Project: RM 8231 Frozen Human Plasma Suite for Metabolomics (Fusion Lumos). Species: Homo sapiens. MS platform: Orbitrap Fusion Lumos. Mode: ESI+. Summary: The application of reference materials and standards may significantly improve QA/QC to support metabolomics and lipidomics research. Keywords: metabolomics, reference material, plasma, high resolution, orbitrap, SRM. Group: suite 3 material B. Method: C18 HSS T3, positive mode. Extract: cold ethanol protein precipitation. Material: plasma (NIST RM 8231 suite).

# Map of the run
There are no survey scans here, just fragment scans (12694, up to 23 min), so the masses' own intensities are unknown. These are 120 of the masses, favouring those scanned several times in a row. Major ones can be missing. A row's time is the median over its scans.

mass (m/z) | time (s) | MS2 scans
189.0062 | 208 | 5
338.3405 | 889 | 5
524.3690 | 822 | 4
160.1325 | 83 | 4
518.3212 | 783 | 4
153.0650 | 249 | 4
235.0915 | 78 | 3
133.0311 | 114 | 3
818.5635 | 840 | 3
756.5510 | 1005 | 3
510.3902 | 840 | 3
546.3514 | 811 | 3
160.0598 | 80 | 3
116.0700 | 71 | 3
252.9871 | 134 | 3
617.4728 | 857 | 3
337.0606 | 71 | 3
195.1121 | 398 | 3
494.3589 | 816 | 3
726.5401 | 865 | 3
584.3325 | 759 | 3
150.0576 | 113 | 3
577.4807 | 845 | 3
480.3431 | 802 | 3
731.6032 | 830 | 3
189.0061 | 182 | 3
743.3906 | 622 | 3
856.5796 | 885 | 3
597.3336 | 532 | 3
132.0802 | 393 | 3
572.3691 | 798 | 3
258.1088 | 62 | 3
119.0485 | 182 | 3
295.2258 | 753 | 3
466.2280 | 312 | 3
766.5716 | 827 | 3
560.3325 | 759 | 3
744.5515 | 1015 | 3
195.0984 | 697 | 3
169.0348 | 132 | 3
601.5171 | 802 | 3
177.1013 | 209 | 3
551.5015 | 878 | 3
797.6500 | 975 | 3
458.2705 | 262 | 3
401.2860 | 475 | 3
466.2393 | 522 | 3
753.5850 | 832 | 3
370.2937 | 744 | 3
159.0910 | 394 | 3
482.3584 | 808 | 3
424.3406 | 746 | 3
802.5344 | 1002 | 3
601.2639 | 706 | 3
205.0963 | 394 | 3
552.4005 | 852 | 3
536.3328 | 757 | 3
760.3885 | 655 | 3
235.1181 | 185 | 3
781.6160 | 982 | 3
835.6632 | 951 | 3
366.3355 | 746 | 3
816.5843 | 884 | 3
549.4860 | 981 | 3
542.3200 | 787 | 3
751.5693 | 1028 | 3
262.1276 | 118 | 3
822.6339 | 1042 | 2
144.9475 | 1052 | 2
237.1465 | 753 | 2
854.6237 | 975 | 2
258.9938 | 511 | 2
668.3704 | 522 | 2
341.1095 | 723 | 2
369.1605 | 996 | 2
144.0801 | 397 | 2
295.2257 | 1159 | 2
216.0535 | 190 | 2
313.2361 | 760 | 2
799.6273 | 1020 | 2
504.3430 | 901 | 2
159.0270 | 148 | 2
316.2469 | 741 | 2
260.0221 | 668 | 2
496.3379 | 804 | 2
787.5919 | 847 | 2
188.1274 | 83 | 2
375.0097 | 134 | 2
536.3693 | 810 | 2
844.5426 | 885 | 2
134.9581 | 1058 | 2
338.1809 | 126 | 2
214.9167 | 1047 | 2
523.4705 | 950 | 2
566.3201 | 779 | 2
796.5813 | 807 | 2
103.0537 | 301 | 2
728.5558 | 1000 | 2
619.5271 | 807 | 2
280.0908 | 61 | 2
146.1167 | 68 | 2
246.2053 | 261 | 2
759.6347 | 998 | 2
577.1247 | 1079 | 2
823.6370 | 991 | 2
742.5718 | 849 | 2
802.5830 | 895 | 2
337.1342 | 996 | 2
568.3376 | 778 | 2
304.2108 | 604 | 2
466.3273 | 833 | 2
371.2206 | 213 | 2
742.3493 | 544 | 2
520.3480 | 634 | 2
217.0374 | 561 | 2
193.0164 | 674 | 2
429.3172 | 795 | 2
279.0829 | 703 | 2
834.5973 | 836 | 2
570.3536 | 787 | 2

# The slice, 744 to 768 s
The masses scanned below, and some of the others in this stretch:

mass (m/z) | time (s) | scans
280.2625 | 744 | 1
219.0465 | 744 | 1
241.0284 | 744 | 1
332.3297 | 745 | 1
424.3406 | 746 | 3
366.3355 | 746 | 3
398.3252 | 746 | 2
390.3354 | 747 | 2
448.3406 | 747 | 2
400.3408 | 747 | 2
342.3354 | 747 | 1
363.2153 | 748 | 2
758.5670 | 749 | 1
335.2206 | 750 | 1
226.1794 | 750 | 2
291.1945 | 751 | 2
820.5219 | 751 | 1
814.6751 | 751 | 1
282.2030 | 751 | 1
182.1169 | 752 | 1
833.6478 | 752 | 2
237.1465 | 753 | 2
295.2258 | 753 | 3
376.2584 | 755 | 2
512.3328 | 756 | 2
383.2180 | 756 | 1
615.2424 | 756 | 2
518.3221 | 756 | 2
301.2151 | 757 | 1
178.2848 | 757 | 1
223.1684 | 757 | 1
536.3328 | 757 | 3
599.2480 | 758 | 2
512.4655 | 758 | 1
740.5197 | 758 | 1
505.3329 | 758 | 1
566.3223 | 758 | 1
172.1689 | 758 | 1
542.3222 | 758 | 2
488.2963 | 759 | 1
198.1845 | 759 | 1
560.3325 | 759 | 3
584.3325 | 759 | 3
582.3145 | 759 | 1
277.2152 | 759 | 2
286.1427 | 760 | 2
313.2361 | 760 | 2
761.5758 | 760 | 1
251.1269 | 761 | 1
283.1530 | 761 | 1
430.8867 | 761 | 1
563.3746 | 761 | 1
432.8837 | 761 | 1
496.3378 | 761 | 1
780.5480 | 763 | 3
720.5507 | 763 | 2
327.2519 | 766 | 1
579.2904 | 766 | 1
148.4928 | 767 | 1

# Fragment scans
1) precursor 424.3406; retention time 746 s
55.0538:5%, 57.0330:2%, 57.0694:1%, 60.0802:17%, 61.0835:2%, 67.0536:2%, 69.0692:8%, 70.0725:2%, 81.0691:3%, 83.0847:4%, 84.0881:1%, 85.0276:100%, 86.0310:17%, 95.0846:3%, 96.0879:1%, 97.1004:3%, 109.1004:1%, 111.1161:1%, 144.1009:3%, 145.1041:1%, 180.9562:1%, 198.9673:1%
Composition C25H46NO4+; not identified further. Confidence 1.00. Likely class: Fatty Acyls.
Annotated peaks: 55.0538 C4H7+ | 60.0802 C3H10N+ | 69.0692 C5H9+ | 85.0276 C4H5O2+

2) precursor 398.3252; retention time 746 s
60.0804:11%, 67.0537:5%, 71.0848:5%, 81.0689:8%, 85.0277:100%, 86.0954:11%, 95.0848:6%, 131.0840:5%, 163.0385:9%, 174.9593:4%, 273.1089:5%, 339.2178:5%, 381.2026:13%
Composition C23H44NO4+; not identified further. Confidence 1.00.
Annotated peaks: 60.0804 C3H10N+ | 67.0537 C5H7+ | 71.0848 C5H11+ | 81.0689 C6H9+ | 85.0277 C4H5O2+ | 86.0954 C5H12N+ | 95.0848 C7H11+ | 131.0840 C10H11+

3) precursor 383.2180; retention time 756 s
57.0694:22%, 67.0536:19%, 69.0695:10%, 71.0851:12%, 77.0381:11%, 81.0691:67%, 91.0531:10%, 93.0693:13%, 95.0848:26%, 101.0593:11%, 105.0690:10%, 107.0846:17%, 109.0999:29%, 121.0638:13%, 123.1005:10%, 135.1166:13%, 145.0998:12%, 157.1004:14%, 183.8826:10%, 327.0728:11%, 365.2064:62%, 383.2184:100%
Ion C22H32NaO4+, likely [M+Na]+ of C22H32O4; structure open. Confidence 0.86.
Annotated peaks: 57.0694 C4H9+ | 67.0536 C5H7+ | 69.0695 C5H9+ | 71.0851 C5H11+ | 77.0381 C6H5+ | 81.0691 C6H9+ | 91.0531 C7H7+ | 93.0693 C7H9+ | 95.0848 C7H11+ | 101.0593 C5H9O2+ | 105.0690 C8H9+ | 107.0846 C8H11+ | 109.0999 C8H13+ | 121.0638 C8H9O+ | 135.1166 C10H15+ | 145.0998 C11H13+ | 157.1004 C12H13+ | 365.2064 C22H30NaO3+ (H2O lost) | 383.2184 C22H32NaO4+ (precursor)

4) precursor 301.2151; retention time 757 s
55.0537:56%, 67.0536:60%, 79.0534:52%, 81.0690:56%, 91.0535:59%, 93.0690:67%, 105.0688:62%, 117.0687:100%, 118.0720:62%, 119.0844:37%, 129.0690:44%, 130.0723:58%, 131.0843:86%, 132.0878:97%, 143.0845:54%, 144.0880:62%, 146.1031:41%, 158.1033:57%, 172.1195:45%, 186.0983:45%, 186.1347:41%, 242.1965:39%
Composition C20H29O2+; not identified further. Some main peaks are unassigned, so the spectrum may be mixed.

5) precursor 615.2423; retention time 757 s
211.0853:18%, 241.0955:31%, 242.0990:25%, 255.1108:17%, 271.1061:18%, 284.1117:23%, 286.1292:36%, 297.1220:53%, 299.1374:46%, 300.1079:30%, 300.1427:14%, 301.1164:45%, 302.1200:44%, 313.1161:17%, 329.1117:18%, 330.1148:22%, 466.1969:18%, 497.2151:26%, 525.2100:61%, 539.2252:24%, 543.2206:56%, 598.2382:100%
Ion C33H35N4O8+, likely [M+H]+ of C33H34N4O8; structure open. Confidence 0.78.
Annotated peaks: 211.0853 C13H11N2O+ | 241.0955 C14H13N2O2+ | 242.0990 C9H14N4O4+• | 255.1108 C15H15N2O2+ | 271.1061 C15H15N2O3+ | 284.1117 C13H18NO6+ | 286.1292 C16H18N2O3+• | 297.1220 C17H17N2O3+ | 299.1374 C17H19N2O3+ | 300.1079 C16H16N2O4+• | 301.1164 C16H17N2O4+ | 302.1200 C11H18N4O6+• | 313.1161 C17H17N2O4+ | 329.1117 C17H17N2O5+ | 330.1148 C12H18N4O7+• | 466.1969 C30H28NO4+ | 497.2151 C29H29N4O4+ | 525.2100 C30H29N4O5+ (C3H6O3 lost) | 539.2252 C31H31N4O5+ (C2H4O3 lost) | 543.2206 C30H31N4O6+ (C3H4O2 lost) | 598.2382 C33H34N4O7+•

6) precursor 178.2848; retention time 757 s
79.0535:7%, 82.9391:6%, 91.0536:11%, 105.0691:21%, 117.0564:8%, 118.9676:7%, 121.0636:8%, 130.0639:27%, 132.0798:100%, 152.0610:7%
Unassigned.

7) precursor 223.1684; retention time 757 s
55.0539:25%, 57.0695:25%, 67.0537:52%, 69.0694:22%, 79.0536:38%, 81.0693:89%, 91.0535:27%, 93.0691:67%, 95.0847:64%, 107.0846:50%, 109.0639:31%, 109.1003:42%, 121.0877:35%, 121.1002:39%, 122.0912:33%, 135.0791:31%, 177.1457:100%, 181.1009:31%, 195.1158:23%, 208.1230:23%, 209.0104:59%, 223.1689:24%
Composition C14H23O2+; not identified further. Confidence 1.00.
Possible structures for C14H22O2 [M+H]+ (probability): Rishitin, C=C(C)C1CCC2=C(C1)C(C)C(O)C(O)C2, p=25% | C=C1CCC2C(CC2(C)C)C(=O)CCC1O, p=9% | C=C1CCC(=O)C(O)CCC2C1CC2(C)C (in silico), p=3% | other, p=63%
Annotated peaks: 55.0539 C4H7+ | 57.0695 C4H9+ | 67.0537 C5H7+ | 69.0694 C5H9+ | 79.0536 C6H7+ | 81.0693 C6H9+ | 91.0535 C7H7+ | 93.0691 C7H9+ | 95.0847 C7H11+ | 107.0846 C8H11+ | 109.0639 C7H9O+ | 109.1003 C8H13+ | 121.1002 C9H13+ | 135.0791 C9H11O+ (C5H12O lost) | 223.1689 C14H23O2+ (precursor)

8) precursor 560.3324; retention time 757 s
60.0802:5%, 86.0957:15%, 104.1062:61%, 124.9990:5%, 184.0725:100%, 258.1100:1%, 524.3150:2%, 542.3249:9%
Ion C28H51NO8P+, likely [M+H]+ of C28H50NO8P; structure open. Confidence 0.98. Likely class: Glycerophospholipids.
Annotated peaks: 60.0802 C3H10N+ | 86.0957 C5H12N+ | 104.1062 C5H14NO+ | 124.9990 C2H6O4P+ | 184.0725 C5H15NO4P+

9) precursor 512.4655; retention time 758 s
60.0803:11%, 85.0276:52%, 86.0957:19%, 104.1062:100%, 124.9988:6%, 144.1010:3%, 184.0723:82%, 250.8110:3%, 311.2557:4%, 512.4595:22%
By mass alone: 104.1062 C5H14NO+, 86.0957 C5H12N+, 85.0276 C4H5O2+, 60.0803 C3H10N+. Often a marker: 104.1062 (choline), 85.0276 (the acylcarnitine marker); isomers are possible.

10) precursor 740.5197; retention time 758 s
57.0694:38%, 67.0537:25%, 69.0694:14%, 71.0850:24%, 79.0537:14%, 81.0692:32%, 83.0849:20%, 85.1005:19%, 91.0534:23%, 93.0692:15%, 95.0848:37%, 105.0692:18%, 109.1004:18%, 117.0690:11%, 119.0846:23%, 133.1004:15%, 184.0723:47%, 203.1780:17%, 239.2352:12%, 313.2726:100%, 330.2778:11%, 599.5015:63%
Composition C41H75NO8P+; not identified further. Confidence 1.00.
Annotated peaks: 57.0694 C4H9+ | 67.0537 C5H7+ | 69.0694 C5H9+ | 71.0850 C5H11+ | 79.0537 C6H7+ | 81.0692 C6H9+ | 83.0849 C6H11+ | 85.1005 C6H13+ | 91.0534 C7H7+ | 93.0692 C7H9+ | 95.0848 C7H11+ | 105.0692 C8H9+ | 109.1004 C8H13+ | 117.0690 C9H9+ | 119.0846 C9H11+ | 133.1004 C10H13+ | 184.0723 C5H15NO4P+ | 203.1780 C15H23+ | 239.2352 C16H31O+ | 330.2778 C22H36NO+

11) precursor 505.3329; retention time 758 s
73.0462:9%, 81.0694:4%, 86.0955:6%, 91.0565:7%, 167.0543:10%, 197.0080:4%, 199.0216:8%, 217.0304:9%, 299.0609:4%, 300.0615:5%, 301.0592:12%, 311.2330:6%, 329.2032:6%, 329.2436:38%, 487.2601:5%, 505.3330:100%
By mass alone: 86.0955 C5H12N+, 81.0694 C6H9+. Often a marker: 86.0955 (leucine or isoleucine immonium); isomers are possible.

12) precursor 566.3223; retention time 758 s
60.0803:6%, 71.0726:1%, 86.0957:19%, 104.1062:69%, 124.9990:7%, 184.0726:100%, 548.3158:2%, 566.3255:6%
A weak lead: PC 22:5, C30H50NO8P, [M+H-H2O]+. Confidence 0.50.
Annotated peaks: 60.0803 C3H10N+ | 86.0957 C5H12N+ | 104.1062 C5H14NO+ | 124.9990 C2H6O4P+ | 184.0726 C5H15NO4P+ | 566.3255 C30H49NO7P+ (precursor)

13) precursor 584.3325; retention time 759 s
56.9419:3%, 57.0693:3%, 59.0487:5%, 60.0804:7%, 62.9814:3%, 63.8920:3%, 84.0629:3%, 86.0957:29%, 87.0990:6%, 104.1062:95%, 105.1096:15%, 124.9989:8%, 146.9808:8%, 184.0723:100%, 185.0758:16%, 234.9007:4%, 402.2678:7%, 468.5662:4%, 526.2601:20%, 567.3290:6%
Elutes with scan 12, and together they fit one molecule, C30H50NO8P, as [M+H-H2O]+ there and [M+H]+ here. A weak lead: LPC 22:6;O, C30H50NO8P, [M+H]+. Confidence 0.57.
Annotated peaks: 59.0487 C3H7O+ | 60.0804 C3H10N+ | 86.0957 C5H12N+ | 104.1062 C5H14NO+ | 124.9989 C2H6O4P+ | 184.0723 C5H15NO4P+

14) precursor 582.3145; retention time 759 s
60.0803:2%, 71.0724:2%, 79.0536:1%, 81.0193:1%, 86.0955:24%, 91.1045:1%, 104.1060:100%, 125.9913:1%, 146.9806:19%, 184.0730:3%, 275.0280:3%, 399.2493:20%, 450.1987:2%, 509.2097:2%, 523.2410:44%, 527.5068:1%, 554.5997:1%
Elutes with scan 8, and the two masses fit one molecule, C28H50NO8P, as [M+H]+ there and [M+Na]+ here. A weak lead: PC 20:3, C28H50NO8P, [M+Na]+. Confidence 0.58.
Annotated peaks: 86.0955 C5H12N+ | 104.1060 C5H14NO+ | 146.9806 C2H5NaO4P+ | 399.2493 C25H35O4+ | 523.2410 C25H41NaO8P+ (C3H9N lost)

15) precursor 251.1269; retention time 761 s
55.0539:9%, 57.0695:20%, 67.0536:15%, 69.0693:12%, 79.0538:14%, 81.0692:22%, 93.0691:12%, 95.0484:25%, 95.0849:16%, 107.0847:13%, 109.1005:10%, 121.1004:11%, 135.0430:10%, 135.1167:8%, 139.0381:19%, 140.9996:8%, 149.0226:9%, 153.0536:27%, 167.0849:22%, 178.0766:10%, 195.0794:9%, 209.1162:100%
Ion C14H19O4+, likely [M+H]+ of C14H18O4; structure open. Confidence 0.94.
Possible structures for C14H18O4 [M+H]+ (probability): 4-acetyloxy-3-(3-methylbutyl)benzoic acid, CC(=O)Oc1ccc(C(=O)O)cc1CCC(C)C, p=18% | other, p=82%
Annotated peaks: 55.0539 C4H7+ | 57.0695 C4H9+ | 67.0536 C5H7+ | 69.0693 C5H9+ | 79.0538 C6H7+ | 81.0692 C6H9+ | 93.0691 C7H9+ | 95.0484 C6H7O+ | 95.0849 C7H11+ | 107.0847 C8H11+ | 109.1005 C8H13+ | 121.1004 C9H13+ | 135.0430 C8H7O2+ | 135.1167 C10H15+ | 139.0381 C7H7O3+ | 149.0226 C8H5O3+ | 153.0536 C8H9O3+ (C6H10O lost) | 167.0849 C13H11+ | 209.1162 C12H17O3+ (C2H2O lost)

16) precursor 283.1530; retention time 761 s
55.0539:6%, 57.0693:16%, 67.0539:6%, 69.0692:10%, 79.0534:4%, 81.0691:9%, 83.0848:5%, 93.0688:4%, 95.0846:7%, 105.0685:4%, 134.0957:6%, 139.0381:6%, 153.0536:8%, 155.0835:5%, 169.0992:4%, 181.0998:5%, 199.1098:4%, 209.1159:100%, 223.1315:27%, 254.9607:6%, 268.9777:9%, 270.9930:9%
Ion C15H23O5+, likely [M+H]+ of C15H22O5; structure open. Confidence 0.96.
Possible structures for C15H22O5 [M+H]+ (probability): CCCCCc1cc(C(=O)OC)c(CCC(=O)OC)o1, p=17% | other, p=83%
Annotated peaks: 55.0539 C4H7+ | 57.0693 C4H9+ | 67.0539 C5H7+ | 69.0692 C5H9+ | 79.0534 C6H7+ | 81.0691 C6H9+ | 83.0848 C6H11+ | 93.0688 C7H9+ | 95.0846 C7H11+ | 139.0381 C7H7O3+ | 153.0536 C8H9O3+ | 155.0835 C12H11+ | 169.0992 C13H13+ | 181.0998 C14H13+ | 199.1098 C14H15O+ | 209.1159 C12H17O3+ (C3H6O2 lost) | 223.1315 C13H19O3+ (C2H4O2 lost)

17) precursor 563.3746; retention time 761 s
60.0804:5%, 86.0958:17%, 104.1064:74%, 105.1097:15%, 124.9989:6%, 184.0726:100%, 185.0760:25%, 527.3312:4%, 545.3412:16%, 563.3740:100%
By mass alone: 104.1064 C5H14NO+, 86.0958 C5H12N+, 60.0804 C3H10N+. Often a marker: 104.1064 (choline); isomers are possible.

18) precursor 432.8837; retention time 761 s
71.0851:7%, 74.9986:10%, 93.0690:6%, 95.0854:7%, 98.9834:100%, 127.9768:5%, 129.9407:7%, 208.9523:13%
Likely inorganic or metal-containing ion. Confidence 0.65.

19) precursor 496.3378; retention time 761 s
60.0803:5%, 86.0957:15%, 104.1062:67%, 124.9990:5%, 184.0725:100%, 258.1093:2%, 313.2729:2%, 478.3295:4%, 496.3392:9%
Lipid: LPC 16:0 (C24H50NO7P, [M+H]+).
Annotated peaks: 60.0803 C3H10N+ | 86.0957 C5H12N+ | 104.1062 C5H14NO+ | 124.9990 C2H6O4P+ | 184.0725 C5H15NO4P+ | 496.3392 C24H51NO7P+ (precursor)

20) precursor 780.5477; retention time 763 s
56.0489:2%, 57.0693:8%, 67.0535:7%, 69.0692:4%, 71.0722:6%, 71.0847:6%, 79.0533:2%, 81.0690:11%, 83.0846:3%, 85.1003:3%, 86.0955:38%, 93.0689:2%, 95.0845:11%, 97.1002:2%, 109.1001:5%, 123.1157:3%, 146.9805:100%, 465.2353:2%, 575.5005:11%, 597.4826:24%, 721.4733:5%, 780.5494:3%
Ion C42H80NNaO8P+, likely [M+Na]+ of C42H80NO8P; structure open. Confidence 0.82. Likely class: Glycerophospholipids.
Annotated peaks: 57.0693 C4H9+ | 67.0535 C5H7+ | 71.0847 C5H11+ | 81.0690 C6H9+ | 86.0955 C5H12N+ | 95.0845 C7H11+ | 109.1001 C8H13+ | 146.9805 C2H5NaO4P+ | 575.5005 C37H67O4+ | 721.4733 C39H71NaO8P+ (C3H9N lost) | 780.5494 C42H80NNaO8P+ (precursor)

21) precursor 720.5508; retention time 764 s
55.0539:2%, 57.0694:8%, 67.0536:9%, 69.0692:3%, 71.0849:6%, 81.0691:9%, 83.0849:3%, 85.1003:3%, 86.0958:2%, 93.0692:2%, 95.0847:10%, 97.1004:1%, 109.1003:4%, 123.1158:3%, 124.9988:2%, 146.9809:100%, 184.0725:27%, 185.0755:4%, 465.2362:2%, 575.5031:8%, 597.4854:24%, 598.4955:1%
Ion formula probably C39H79NO8P+.

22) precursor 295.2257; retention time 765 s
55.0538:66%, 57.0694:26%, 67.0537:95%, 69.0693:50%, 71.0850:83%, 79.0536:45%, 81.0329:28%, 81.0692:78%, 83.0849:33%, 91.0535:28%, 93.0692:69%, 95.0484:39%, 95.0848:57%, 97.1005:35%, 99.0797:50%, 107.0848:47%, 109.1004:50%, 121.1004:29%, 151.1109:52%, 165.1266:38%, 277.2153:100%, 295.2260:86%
Composition C18H31O3+; not identified further. Confidence 1.00.
Annotated peaks: 55.0538 C4H7+ | 57.0694 C4H9+ | 67.0537 C5H7+ | 69.0693 C5H9+ | 71.0850 C5H11+ | 79.0536 C6H7+ | 81.0329 C5H5O+ | 81.0692 C6H9+ | 83.0849 C6H11+ | 91.0535 C7H7+ | 93.0692 C7H9+ | 95.0484 C6H7O+ | 95.0848 C7H11+ | 97.1005 C7H13+ | 99.0797 C6H11O+ | 107.0848 C8H11+ | 109.1004 C8H13+ | 121.1004 C9H13+ | 151.1109 C10H15O+ | 165.1266 C11H17O+ | 295.2260 C18H31O3+ (precursor)

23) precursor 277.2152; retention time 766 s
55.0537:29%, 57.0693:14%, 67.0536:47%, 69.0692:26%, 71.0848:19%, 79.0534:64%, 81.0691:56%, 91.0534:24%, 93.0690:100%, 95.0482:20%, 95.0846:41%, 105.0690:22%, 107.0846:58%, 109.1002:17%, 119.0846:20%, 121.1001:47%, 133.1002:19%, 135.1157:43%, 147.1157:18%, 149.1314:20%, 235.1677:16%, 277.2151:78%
Composition C18H29O2+; not identified further. Confidence 1.00.
Annotated peaks: 55.0537 C4H7+ | 57.0693 C4H9+ | 67.0536 C5H7+ | 69.0692 C5H9+ | 71.0848 C5H11+ | 79.0534 C6H7+ | 81.0691 C6H9+ | 91.0534 C7H7+ | 93.0690 C7H9+ | 95.0482 C6H7O+ | 95.0846 C7H11+ | 105.0690 C8H9+ | 107.0846 C8H11+ | 109.1002 C8H13+ | 119.0846 C9H11+ | 121.1001 C9H13+ | 133.1002 C10H13+ | 135.1157 C10H15+ | 147.1157 C11H15+ | 149.1314 C11H17+ | 235.1677 C15H23O2+ (C3H6 lost) | 277.2151 C18H29O2+ (precursor)

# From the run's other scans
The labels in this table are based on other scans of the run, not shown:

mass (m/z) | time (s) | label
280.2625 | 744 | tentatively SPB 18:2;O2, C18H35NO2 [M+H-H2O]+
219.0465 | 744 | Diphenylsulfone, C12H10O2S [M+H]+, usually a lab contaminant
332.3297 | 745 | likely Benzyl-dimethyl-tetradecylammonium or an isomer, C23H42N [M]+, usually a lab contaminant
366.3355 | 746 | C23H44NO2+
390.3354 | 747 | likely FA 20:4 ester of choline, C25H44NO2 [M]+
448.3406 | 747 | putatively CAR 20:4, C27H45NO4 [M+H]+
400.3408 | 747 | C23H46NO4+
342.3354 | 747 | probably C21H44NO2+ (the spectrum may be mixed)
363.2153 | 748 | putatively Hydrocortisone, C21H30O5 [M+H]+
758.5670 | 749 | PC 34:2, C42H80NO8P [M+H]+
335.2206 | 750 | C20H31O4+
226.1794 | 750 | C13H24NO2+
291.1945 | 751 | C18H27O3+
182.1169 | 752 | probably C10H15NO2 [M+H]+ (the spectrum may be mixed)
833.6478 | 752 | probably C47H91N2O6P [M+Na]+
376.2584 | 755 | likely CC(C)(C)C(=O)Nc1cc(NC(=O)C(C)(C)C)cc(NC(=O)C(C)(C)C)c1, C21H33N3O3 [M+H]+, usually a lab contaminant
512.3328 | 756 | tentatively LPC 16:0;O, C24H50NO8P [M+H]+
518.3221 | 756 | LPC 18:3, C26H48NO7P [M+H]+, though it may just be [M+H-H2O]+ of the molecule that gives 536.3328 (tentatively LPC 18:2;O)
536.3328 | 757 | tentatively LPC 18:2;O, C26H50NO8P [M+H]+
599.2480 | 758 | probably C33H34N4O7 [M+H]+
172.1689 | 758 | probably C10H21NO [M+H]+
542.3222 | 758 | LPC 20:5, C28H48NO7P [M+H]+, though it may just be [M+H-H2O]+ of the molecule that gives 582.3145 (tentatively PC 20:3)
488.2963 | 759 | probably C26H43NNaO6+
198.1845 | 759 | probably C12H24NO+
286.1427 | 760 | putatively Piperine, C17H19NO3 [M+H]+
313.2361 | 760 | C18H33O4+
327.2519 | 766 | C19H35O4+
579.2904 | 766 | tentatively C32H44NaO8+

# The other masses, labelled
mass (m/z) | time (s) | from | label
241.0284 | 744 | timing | probably [M+Na]+ of the molecule that gives 219.0465 (Diphenylsulfone), usually a lab contaminant
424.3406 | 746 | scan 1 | C25H46NO4+
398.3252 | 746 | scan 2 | C23H44NO4+
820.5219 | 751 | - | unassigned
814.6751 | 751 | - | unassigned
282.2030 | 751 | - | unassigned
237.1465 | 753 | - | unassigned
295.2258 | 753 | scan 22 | C18H31O3+
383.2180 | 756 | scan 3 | probably C22H32O4 [M+Na]+
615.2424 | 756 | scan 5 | probably C33H34N4O8 [M+H]+
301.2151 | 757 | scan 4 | probably C20H29O2+ (the spectrum may be mixed)
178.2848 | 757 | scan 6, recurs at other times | unassigned (perhaps background, or a peak's tail)
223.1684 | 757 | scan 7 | C14H23O2+
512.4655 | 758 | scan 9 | unassigned
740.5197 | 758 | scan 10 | C41H75NO8P+
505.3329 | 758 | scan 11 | unassigned
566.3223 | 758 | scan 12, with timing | probably [M+H-H2O]+ of the molecule that gives 584.3325 (tentatively LPC 22:6;O)
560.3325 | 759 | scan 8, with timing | probably [M+H]+ of the molecule that gives 582.3145 (tentatively PC 20:3)
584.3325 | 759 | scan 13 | tentatively LPC 22:6;O, C30H50NO8P [M+H]+
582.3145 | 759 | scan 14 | tentatively PC 20:3, C28H50NO8P [M+Na]+
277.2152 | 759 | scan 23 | C18H29O2+
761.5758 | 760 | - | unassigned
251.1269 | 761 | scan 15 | probably C14H18O4 [M+H]+
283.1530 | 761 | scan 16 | probably C15H22O5 [M+H]+
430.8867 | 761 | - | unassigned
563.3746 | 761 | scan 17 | unassigned
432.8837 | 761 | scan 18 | probably an inorganic or metal-containing ion
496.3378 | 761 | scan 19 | LPC 16:0, C24H50NO7P [M+H]+
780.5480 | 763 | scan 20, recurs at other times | probably C42H80NO8P [M+Na]+ (perhaps background, or a peak's tail)
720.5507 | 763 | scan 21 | tentatively C39H79NO8P+
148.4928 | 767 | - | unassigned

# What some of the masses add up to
- At 744 s, 2 masses probably come from one molecule, Diphenylsulfone (C12H10O2S), usually a lab contaminant: 219.0465 [M+H]+ and 241.0284 [M+Na]+.
- At 759 s, 2 masses probably come from one molecule, tentatively LPC 22:6;O (C30H50NO8P): 584.3325 [M+H]+ and 566.3223 [M+H-H2O]+.
- At 759 s, 2 masses probably come from one molecule, tentatively PC 20:3 (C28H50NO8P): 582.3145 [M+Na]+ and 560.3325 [M+H]+.